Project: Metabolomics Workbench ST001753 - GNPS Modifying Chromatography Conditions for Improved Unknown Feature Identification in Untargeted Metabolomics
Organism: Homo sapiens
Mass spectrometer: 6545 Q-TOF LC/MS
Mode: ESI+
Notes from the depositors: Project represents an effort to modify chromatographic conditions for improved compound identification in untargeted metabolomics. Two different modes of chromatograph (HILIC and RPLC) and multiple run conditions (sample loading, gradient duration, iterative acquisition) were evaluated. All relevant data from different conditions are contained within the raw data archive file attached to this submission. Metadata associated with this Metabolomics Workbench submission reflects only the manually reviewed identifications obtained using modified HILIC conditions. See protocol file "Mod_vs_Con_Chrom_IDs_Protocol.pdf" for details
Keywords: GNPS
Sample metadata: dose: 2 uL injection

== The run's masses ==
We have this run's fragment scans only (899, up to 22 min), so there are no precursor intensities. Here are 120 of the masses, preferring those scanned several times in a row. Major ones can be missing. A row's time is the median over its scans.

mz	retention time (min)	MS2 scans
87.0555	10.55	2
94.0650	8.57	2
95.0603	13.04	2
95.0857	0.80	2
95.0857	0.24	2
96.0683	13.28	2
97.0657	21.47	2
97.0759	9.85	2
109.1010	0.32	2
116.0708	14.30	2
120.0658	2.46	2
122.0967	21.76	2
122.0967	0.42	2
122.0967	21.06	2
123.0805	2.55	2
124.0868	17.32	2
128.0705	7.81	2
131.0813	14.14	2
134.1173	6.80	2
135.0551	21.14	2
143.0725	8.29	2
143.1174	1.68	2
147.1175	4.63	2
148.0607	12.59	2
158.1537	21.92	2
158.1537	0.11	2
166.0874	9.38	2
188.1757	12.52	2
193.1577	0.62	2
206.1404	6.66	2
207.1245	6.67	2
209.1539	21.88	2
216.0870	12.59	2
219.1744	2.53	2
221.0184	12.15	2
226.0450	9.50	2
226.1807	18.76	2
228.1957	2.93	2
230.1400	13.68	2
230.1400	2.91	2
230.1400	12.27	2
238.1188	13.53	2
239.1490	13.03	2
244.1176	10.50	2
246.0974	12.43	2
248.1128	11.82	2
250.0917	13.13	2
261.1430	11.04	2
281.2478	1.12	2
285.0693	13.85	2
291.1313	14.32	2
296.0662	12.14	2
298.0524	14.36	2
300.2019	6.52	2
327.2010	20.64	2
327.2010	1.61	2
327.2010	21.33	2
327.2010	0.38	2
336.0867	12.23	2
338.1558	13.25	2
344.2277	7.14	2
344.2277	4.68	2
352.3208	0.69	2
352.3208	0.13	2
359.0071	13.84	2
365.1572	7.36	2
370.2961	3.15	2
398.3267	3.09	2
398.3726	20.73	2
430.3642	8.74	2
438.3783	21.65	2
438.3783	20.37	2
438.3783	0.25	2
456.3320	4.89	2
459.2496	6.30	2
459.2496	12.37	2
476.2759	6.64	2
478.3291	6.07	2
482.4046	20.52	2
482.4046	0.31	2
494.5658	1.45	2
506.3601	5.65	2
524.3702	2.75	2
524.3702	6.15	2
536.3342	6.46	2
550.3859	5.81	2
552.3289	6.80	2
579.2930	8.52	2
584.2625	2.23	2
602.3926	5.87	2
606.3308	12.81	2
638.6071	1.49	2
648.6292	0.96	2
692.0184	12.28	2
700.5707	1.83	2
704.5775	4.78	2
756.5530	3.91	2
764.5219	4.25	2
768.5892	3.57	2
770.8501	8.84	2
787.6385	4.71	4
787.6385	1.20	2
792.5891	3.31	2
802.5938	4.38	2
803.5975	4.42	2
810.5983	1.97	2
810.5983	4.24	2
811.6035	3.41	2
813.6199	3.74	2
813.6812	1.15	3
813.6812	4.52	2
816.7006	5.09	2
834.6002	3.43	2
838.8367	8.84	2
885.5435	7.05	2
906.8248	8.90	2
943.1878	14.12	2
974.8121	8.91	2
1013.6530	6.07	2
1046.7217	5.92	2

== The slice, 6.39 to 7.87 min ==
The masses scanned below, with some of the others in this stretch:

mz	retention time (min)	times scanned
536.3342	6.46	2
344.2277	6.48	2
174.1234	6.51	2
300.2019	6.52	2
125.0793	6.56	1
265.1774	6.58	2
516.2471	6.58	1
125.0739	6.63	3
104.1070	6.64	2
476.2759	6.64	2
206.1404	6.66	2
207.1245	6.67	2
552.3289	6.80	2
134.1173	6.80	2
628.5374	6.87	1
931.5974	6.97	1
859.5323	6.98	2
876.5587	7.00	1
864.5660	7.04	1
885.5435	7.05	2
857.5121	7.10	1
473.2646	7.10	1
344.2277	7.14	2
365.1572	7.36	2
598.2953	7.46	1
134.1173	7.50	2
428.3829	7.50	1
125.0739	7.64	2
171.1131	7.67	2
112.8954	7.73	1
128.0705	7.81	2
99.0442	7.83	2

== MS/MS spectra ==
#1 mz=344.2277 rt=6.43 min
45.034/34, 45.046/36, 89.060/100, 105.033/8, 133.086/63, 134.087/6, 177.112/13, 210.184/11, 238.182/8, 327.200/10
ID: Low-mass fragments fit 133.086 C6H13O3+, 89.060 C4H9O2+, 45.034 C2H5O+. Commonly read as 133.086 (polyethylene glycol unit), 89.060 (polyethylene glycol unit), though other structures fit.

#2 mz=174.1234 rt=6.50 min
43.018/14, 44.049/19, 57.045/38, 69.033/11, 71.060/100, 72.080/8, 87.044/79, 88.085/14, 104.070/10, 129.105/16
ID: Ion C7H16N3O2+, likely [M+H]+ of C7H15N3O2; structure open. Class: Carboxylic acids and derivatives.
Annotated peaks: m/z 87.044 C4H7O2+ (C3H9N3 lost) | m/z 71.060 C3H7N2+ (C4H9NO2 lost) | m/z 69.033 C4H5O+ (C3H11N3O lost) | m/z 57.045 C2H5N2+ (C5H11NO2 lost) | m/z 44.049 C2H6N+ (C5H10N2O2 lost) | m/z 43.018 C2H3O+ (C5H13N3O lost)
Chance of each structure for C7H15N3O2 [M+H]+: CN=C(NC)NCCCC(=O)O (in silico) (21%) | not listed (79%)

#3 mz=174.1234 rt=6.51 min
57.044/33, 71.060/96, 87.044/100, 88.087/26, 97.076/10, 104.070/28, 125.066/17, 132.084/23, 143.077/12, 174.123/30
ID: Ion C7H16N3O2+, likely [M+H]+ of C7H15N3O2; structure open. Class: Carboxylic acids and derivatives.
Annotated peaks: m/z 174.123 precursor | m/z 104.070 C4H10NO2+ (C3H6N2 lost) | m/z 97.076 C5H9N2+ (C2H7NO2 lost) | m/z 88.087 C3H10N3+ (C4H6O2 lost) | m/z 87.044 C4H7O2+ (C3H9N3 lost) | m/z 71.060 C3H7N2+ (C4H9NO2 lost) | m/z 57.044 C2H5N2+ (C5H11NO2 lost)
Chance of each structure for C7H15N3O2 [M+H]+: CN=C(NC)NCCCC(=O)O (in silico) (21%) | not listed (79%)

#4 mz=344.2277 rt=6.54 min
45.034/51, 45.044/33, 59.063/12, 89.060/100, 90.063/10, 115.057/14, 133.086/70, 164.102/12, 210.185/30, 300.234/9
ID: Low-mass fragments fit 133.086 C6H13O3+, 89.060 C4H9O2+, 45.034 C2H5O+. Commonly read as 133.086 (polyethylene glycol unit), 89.060 (polyethylene glycol unit), though other structures fit.

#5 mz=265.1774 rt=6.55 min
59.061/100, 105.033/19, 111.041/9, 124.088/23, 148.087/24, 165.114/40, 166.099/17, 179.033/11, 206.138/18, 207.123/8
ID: Low-mass fragments fit 165.114 C8H13N4+, 148.087 C8H10N3+, 59.061 C2H7N2+.

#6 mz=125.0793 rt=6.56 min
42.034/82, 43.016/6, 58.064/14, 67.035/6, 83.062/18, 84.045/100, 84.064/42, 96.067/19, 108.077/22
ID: Low-mass fragments fit 42.034 C2H4N+.

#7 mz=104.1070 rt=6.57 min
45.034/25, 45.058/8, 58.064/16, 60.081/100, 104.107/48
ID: [M]+ of C5H14NO; probably Choline, C[N+](C)(C)CCO or a near isomer. Class: Organonitrogen compounds.
Annotated peaks: m/z 104.107 precursor | m/z 60.081 C3H10N+ (C2H4O lost) | m/z 58.064 C3H8N+ (C2H6O lost) | m/z 45.034 C2H5O+ (C3H9N lost)
Chance of each structure for C5H14NO [M]+: Choline, C[N+](C)(C)CCO (48%) | not listed (52%)

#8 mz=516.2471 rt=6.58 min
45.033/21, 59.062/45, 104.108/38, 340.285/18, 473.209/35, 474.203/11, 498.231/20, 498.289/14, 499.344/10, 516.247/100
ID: Low-mass fragments fit 45.033 C2H5O+.

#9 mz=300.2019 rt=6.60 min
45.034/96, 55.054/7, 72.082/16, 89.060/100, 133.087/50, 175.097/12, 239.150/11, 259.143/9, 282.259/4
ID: [M+NH4]+ of C12H26O7; probably Hexaethylene glycol, OCCOCCOCCOCCOCCOCCO or a near isomer.
Annotated peaks: m/z 89.060 C4H9O2+ | m/z 55.054 C4H7+ | m/z 45.034 C2H5O+
Chance of each structure for C12H26O7 [M+NH4]+: Hexaethylene glycol, OCCOCCOCCOCCOCCOCCO (44%) | not listed (56%)

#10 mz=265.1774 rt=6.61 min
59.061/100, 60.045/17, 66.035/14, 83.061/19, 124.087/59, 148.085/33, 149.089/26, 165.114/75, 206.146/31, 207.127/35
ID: Low-mass fragments fit 165.114 C8H13N4+, 124.087 C6H10N3+, 60.045 C2H6NO+.

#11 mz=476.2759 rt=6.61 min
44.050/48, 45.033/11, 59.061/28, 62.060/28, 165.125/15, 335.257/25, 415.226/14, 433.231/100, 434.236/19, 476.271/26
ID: Tentative composition C21H44NNaO7P+. Class: Glycerophospholipids.
Annotated peaks: m/z 476.271 precursor | m/z 433.231 C19H39NaO7P+ (C2H5N lost) | m/z 165.125 C9H18NaO+ | m/z 62.060 C2H8NO+ | m/z 45.033 C2H5O+ | m/z 44.050 C2H6N+

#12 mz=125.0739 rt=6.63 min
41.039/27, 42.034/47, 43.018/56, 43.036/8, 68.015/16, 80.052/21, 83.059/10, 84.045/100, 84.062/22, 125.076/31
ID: Losses from the precursor: CH3NO to 80.052.

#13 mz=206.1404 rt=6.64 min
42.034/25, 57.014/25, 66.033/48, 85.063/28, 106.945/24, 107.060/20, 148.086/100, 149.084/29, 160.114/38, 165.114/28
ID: Tentative composition C10H16N5+. This spectrum alone may not be enough to confirm it.
Annotated peaks: m/z 165.114 C8H13N4+ (C2H3N lost) | m/z 148.086 C8H10N3+ (C2H6N2 lost) | m/z 107.060 C6H7N2+ (C4H9N3 lost) | m/z 66.033 C4H4N+ (C6H12N4 lost) | m/z 42.034 C2H4N+ (C8H12N4 lost)

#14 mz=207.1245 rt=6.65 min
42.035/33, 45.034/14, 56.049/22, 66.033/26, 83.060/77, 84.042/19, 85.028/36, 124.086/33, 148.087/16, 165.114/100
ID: Composition C10H15N4O+; not identified further.
Annotated peaks: m/z 165.114 C8H13N4+ (C2H2O lost) | m/z 148.087 C8H10N3+ (C2H5NO lost) | m/z 124.086 C6H10N3+ (C4H5NO lost) | m/z 83.060 C4H7N2+ (C6H8N2O lost) | m/z 56.049 C3H6N+ (C7H9N3O lost) | m/z 45.034 C2H5O+ (C8H10N4 lost) | m/z 42.035 C2H4N+ (C8H11N3O lost)

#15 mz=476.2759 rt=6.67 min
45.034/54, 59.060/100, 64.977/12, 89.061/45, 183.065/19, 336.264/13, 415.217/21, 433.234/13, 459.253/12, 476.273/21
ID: Tentative composition C21H44NNaO7P+. A better scan would help confirm this.

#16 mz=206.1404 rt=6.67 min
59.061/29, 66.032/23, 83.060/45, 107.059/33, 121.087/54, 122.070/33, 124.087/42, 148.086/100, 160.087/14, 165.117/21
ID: Tentative composition C10H16N5+. This spectrum alone may not be enough to confirm it.

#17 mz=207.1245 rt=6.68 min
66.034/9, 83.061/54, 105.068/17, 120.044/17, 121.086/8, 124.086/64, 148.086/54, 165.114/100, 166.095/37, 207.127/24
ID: Composition C10H15N4O+; not identified further.
Annotated peaks: m/z 165.114 C8H13N4+ (C2H2O lost) | m/z 148.086 C8H10N3+ (C2H5NO lost) | m/z 124.086 C6H10N3+ (C4H5NO lost) | m/z 120.044 C7H6NO+ (C3H9N3 lost) | m/z 83.061 C4H7N2+ (C6H8N2O lost) | m/z 66.034 C4H4N+ (C6H11N3O lost)

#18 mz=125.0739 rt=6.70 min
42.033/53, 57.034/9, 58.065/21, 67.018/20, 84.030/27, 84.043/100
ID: Unknown.

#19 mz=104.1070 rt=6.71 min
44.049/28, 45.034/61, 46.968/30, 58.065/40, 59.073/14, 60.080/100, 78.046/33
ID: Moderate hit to Choline, C[N+](C)(C)CCO; C5H14NO as [M]+. The formula is firmer than the structure.
Annotated peaks: m/z 60.080 C3H10N+ (C2H4O lost) | m/z 58.065 C3H8N+ (C2H6O lost) | m/z 45.034 C2H5O+ (C3H9N lost) | m/z 44.049 C2H6N+ (C3H8O lost)

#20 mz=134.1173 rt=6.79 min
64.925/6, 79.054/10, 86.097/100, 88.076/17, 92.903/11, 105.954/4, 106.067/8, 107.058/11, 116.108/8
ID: Ion C6H16NO2+, likely [M+H]+ of C6H15NO2; structure open.
Annotated peaks: m/z 116.108 C6H14NO+ (H2O lost) | m/z 88.076 C4H10NO+ (C2H6O lost) | m/z 86.097 C5H12N+ (CH4O2 lost)

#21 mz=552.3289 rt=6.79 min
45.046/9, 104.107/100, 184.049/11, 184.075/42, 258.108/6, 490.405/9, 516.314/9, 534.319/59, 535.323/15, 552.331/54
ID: A weak lead: LPC 18:2;O2, C26H50NO9P, [M+H]+.
Annotated peaks: m/z 552.331 precursor | m/z 534.319 C26H49NO8P+ (H2O lost) | m/z 184.075 C12H10NO+ | m/z 104.107 C5H14NO+

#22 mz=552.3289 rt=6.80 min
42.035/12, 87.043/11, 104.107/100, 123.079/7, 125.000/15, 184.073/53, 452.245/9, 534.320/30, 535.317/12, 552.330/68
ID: A weak lead: LPC 18:2;O2, C26H50NO9P, [M+H]+.
Annotated peaks: m/z 552.330 precursor | m/z 534.320 C26H49NO8P+ (H2O lost) | m/z 184.073 C5H15NO4P+ | m/z 125.000 C2H6O4P+ | m/z 104.107 C5H14NO+ | m/z 42.035 C2H4N+

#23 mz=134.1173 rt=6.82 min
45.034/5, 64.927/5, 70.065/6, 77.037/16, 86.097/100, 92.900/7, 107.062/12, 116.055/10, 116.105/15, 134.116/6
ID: Ion C6H16NO2+, likely [M+H]+ of C6H15NO2; structure open. A better scan would help confirm this.
Annotated peaks: m/z 86.097 C5H12N+ (CH4O2 lost) | m/z 70.065 C4H8N+ | m/z 45.034 C2H5O+ (C4H11NO lost)

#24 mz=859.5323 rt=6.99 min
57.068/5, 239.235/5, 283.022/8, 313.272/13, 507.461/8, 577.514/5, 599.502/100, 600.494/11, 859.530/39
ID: Ion C45H80O13P+, likely [M+H]+ of C45H79O13P; structure open. Class: Glycerophospholipids.
Annotated peaks: m/z 859.530 precursor | m/z 599.502 C39H67O4+ | m/z 283.022 C8H12O9P+

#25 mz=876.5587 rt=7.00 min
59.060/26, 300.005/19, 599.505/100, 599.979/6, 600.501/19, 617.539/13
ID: Comes out with scan 24, and together they fit one molecule, C45H79O13P, as [M+H]+ there and [M+NH4]+ here. [M+NH4]+ of PI 36:4, C45H79O13P (rule-based lipid annotation).
Annotated peaks: m/z 617.539 C39H71NO4+• | m/z 599.505 C39H67O4+

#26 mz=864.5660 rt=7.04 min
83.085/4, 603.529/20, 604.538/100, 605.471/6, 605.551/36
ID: Tentative composition C45H84O13P+. The selected precursor is its M+1 isotope peak.

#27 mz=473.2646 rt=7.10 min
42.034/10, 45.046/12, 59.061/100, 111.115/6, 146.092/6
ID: Low-mass fragments fit 59.061 C2H7N2+, 42.034 C2H4N+.

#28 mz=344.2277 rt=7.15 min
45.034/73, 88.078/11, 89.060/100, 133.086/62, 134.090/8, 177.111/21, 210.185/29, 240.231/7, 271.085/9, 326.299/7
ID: Composition C14H34NO8+; not identified further. Class: Organooxygen compounds.
Annotated peaks: m/z 210.185 C13H24NO+ | m/z 177.111 C8H17O4+ | m/z 133.086 C6H13O3+ | m/z 89.060 C4H9O2+ | m/z 45.034 C2H5O+

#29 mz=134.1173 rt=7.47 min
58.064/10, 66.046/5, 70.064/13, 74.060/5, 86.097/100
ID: Ion C6H16NO2+, likely [M+H]+ of C6H15NO2; structure open.
Annotated peaks: m/z 86.097 C5H12N+ (CH4O2 lost) | m/z 74.060 C3H8NO+ (C3H8O lost) | m/z 58.064 C3H8N+ (C3H8O2 lost)

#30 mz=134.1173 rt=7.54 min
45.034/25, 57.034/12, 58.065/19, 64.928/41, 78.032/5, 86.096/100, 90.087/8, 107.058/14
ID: Ion C6H16NO2+, likely [M+H]+ of C6H15NO2; structure open.
Annotated peaks: m/z 86.096 C5H12N+ (CH4O2 lost) | m/z 58.065 C3H8N+ (C3H8O2 lost) | m/z 57.034 C3H5O+ | m/z 45.034 C2H5O+ (C4H11NO lost)

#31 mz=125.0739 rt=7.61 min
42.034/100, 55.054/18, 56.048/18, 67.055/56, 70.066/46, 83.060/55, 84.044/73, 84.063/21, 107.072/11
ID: Unknown.

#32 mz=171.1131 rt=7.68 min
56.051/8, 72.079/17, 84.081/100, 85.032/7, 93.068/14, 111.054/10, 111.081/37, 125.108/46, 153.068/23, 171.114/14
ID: Ion C8H15N2O2+, likely [M+H]+ of C8H14N2O2; structure open. Class: Carboxylic acids and derivatives.
Annotated peaks: m/z 171.114 precursor | m/z 125.108 C7H13N2+ (CH2O2 lost) | m/z 111.081 C7H11O+ (CH4N2O lost) | m/z 111.054 C5H7N2O+ (C3H8O lost) | m/z 84.081 C5H10N+ (C3H5NO2 lost)
Chance of each structure for C8H14N2O2 [M+H]+: CC1=NCCCCC(C(=O)O)N1 (37%) | 2-(2-cyanoethylamino)-3-methylbutanoic acid, CC(C)C(NCCC#N)C(=O)O (7%) | not listed (56%)

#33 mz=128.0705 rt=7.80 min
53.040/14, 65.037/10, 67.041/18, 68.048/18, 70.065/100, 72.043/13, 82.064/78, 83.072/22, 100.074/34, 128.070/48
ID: Composition C6H10NO2+; not identified further. A better scan would help confirm this.
Annotated peaks: m/z 128.070 precursor | m/z 82.064 C5H8N+ (CH2O2 lost) | m/z 70.065 C4H8N+ (C2H2O2 lost) | m/z 53.040 C4H5+ (C2H5NO2 lost)

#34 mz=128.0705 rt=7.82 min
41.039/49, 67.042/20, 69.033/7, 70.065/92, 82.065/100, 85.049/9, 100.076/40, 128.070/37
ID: Composition C6H10NO2+; not identified further.
Annotated peaks: m/z 128.070 precursor | m/z 100.076 C5H10NO+ (CO lost) | m/z 82.065 C5H8N+ (CH2O2 lost) | m/z 70.065 C4H8N+ (C2H2O2 lost) | m/z 69.033 C4H5O+ (C2H5NO lost) | m/z 41.039 C3H5+ (C3H5NO2 lost)

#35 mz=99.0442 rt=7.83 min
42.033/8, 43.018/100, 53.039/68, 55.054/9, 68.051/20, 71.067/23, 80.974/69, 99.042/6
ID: Ion C5H7O2+, likely [M+H]+ of C5H6O2; structure open.
Annotated peaks: m/z 55.054 C4H7+ (CO2 lost) | m/z 53.039 C4H5+ (CH2O2 lost) | m/z 43.018 C2H3O+ (C3H4O lost)
Chance of each structure for C5H6O2 [M+H]+: 1,3-Cyclopentanedione, O=C1CCC(=O)C1 (15%) | Furfuryl alcohol, OCc1ccco1 (5%) | prop-2-ynyl acetate, C#CCOC(C)=O (4%) | pent-4-ynoic acid, C#CCCC(=O)O (4%) | not listed (72%)

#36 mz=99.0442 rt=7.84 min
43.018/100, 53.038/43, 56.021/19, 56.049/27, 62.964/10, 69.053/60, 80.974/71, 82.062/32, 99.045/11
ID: Ion C5H7O2+, likely [M+H]+ of C5H6O2; structure open. Some main peaks are unassigned, so the spectrum may be mixed.

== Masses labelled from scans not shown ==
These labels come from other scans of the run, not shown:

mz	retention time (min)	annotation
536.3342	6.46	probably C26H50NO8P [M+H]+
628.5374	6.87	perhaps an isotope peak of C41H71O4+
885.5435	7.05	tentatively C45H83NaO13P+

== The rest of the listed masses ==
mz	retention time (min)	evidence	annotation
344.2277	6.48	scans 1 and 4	unknown
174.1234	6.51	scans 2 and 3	probably C7H15N3O2 [M+H]+
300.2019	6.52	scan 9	likely Hexaethylene glycol or an isomer, C12H26O7 [M+NH4]+, usually a lab contaminant
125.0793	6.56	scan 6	unknown
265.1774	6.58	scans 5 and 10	unknown
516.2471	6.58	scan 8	unknown
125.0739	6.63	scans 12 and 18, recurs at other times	unknown (perhaps background, or a peak's tail)
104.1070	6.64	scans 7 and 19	likely Choline or an isomer, C5H14NO [M]+
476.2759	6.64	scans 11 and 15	tentatively C21H44NNaO7P+
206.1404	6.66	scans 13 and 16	tentatively C10H16N5+
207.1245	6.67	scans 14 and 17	C10H15N4O+
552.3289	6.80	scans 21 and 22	tentatively LPC 18:2;O2, C26H50NO9P [M+H]+
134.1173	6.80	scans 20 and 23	probably C6H15NO2 [M+H]+
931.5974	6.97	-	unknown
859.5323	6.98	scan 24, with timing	probably [M+H]+ of the molecule that gives 876.5587 (PI 36:4)
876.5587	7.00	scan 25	PI 36:4, C45H79O13P [M+NH4]+
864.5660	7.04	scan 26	perhaps an isotope peak of C45H84O13P+
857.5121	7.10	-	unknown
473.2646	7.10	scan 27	unknown
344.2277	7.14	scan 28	C14H34NO8+
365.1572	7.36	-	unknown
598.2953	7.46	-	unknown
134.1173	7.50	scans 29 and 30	probably C6H15NO2 [M+H]+
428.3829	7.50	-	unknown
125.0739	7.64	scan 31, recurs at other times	unknown (perhaps background, or a peak's tail)
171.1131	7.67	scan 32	probably C8H14N2O2 [M+H]+
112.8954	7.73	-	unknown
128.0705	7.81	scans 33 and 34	probably C6H10NO2+
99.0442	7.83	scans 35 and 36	probably C5H6O2 [M+H]+

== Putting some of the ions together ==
- At 7.00 min, 2 masses probably come from one molecule, PI 36:4 (C45H79O13P): 876.5587 [M+NH4]+ and 859.5323 [M+H]+.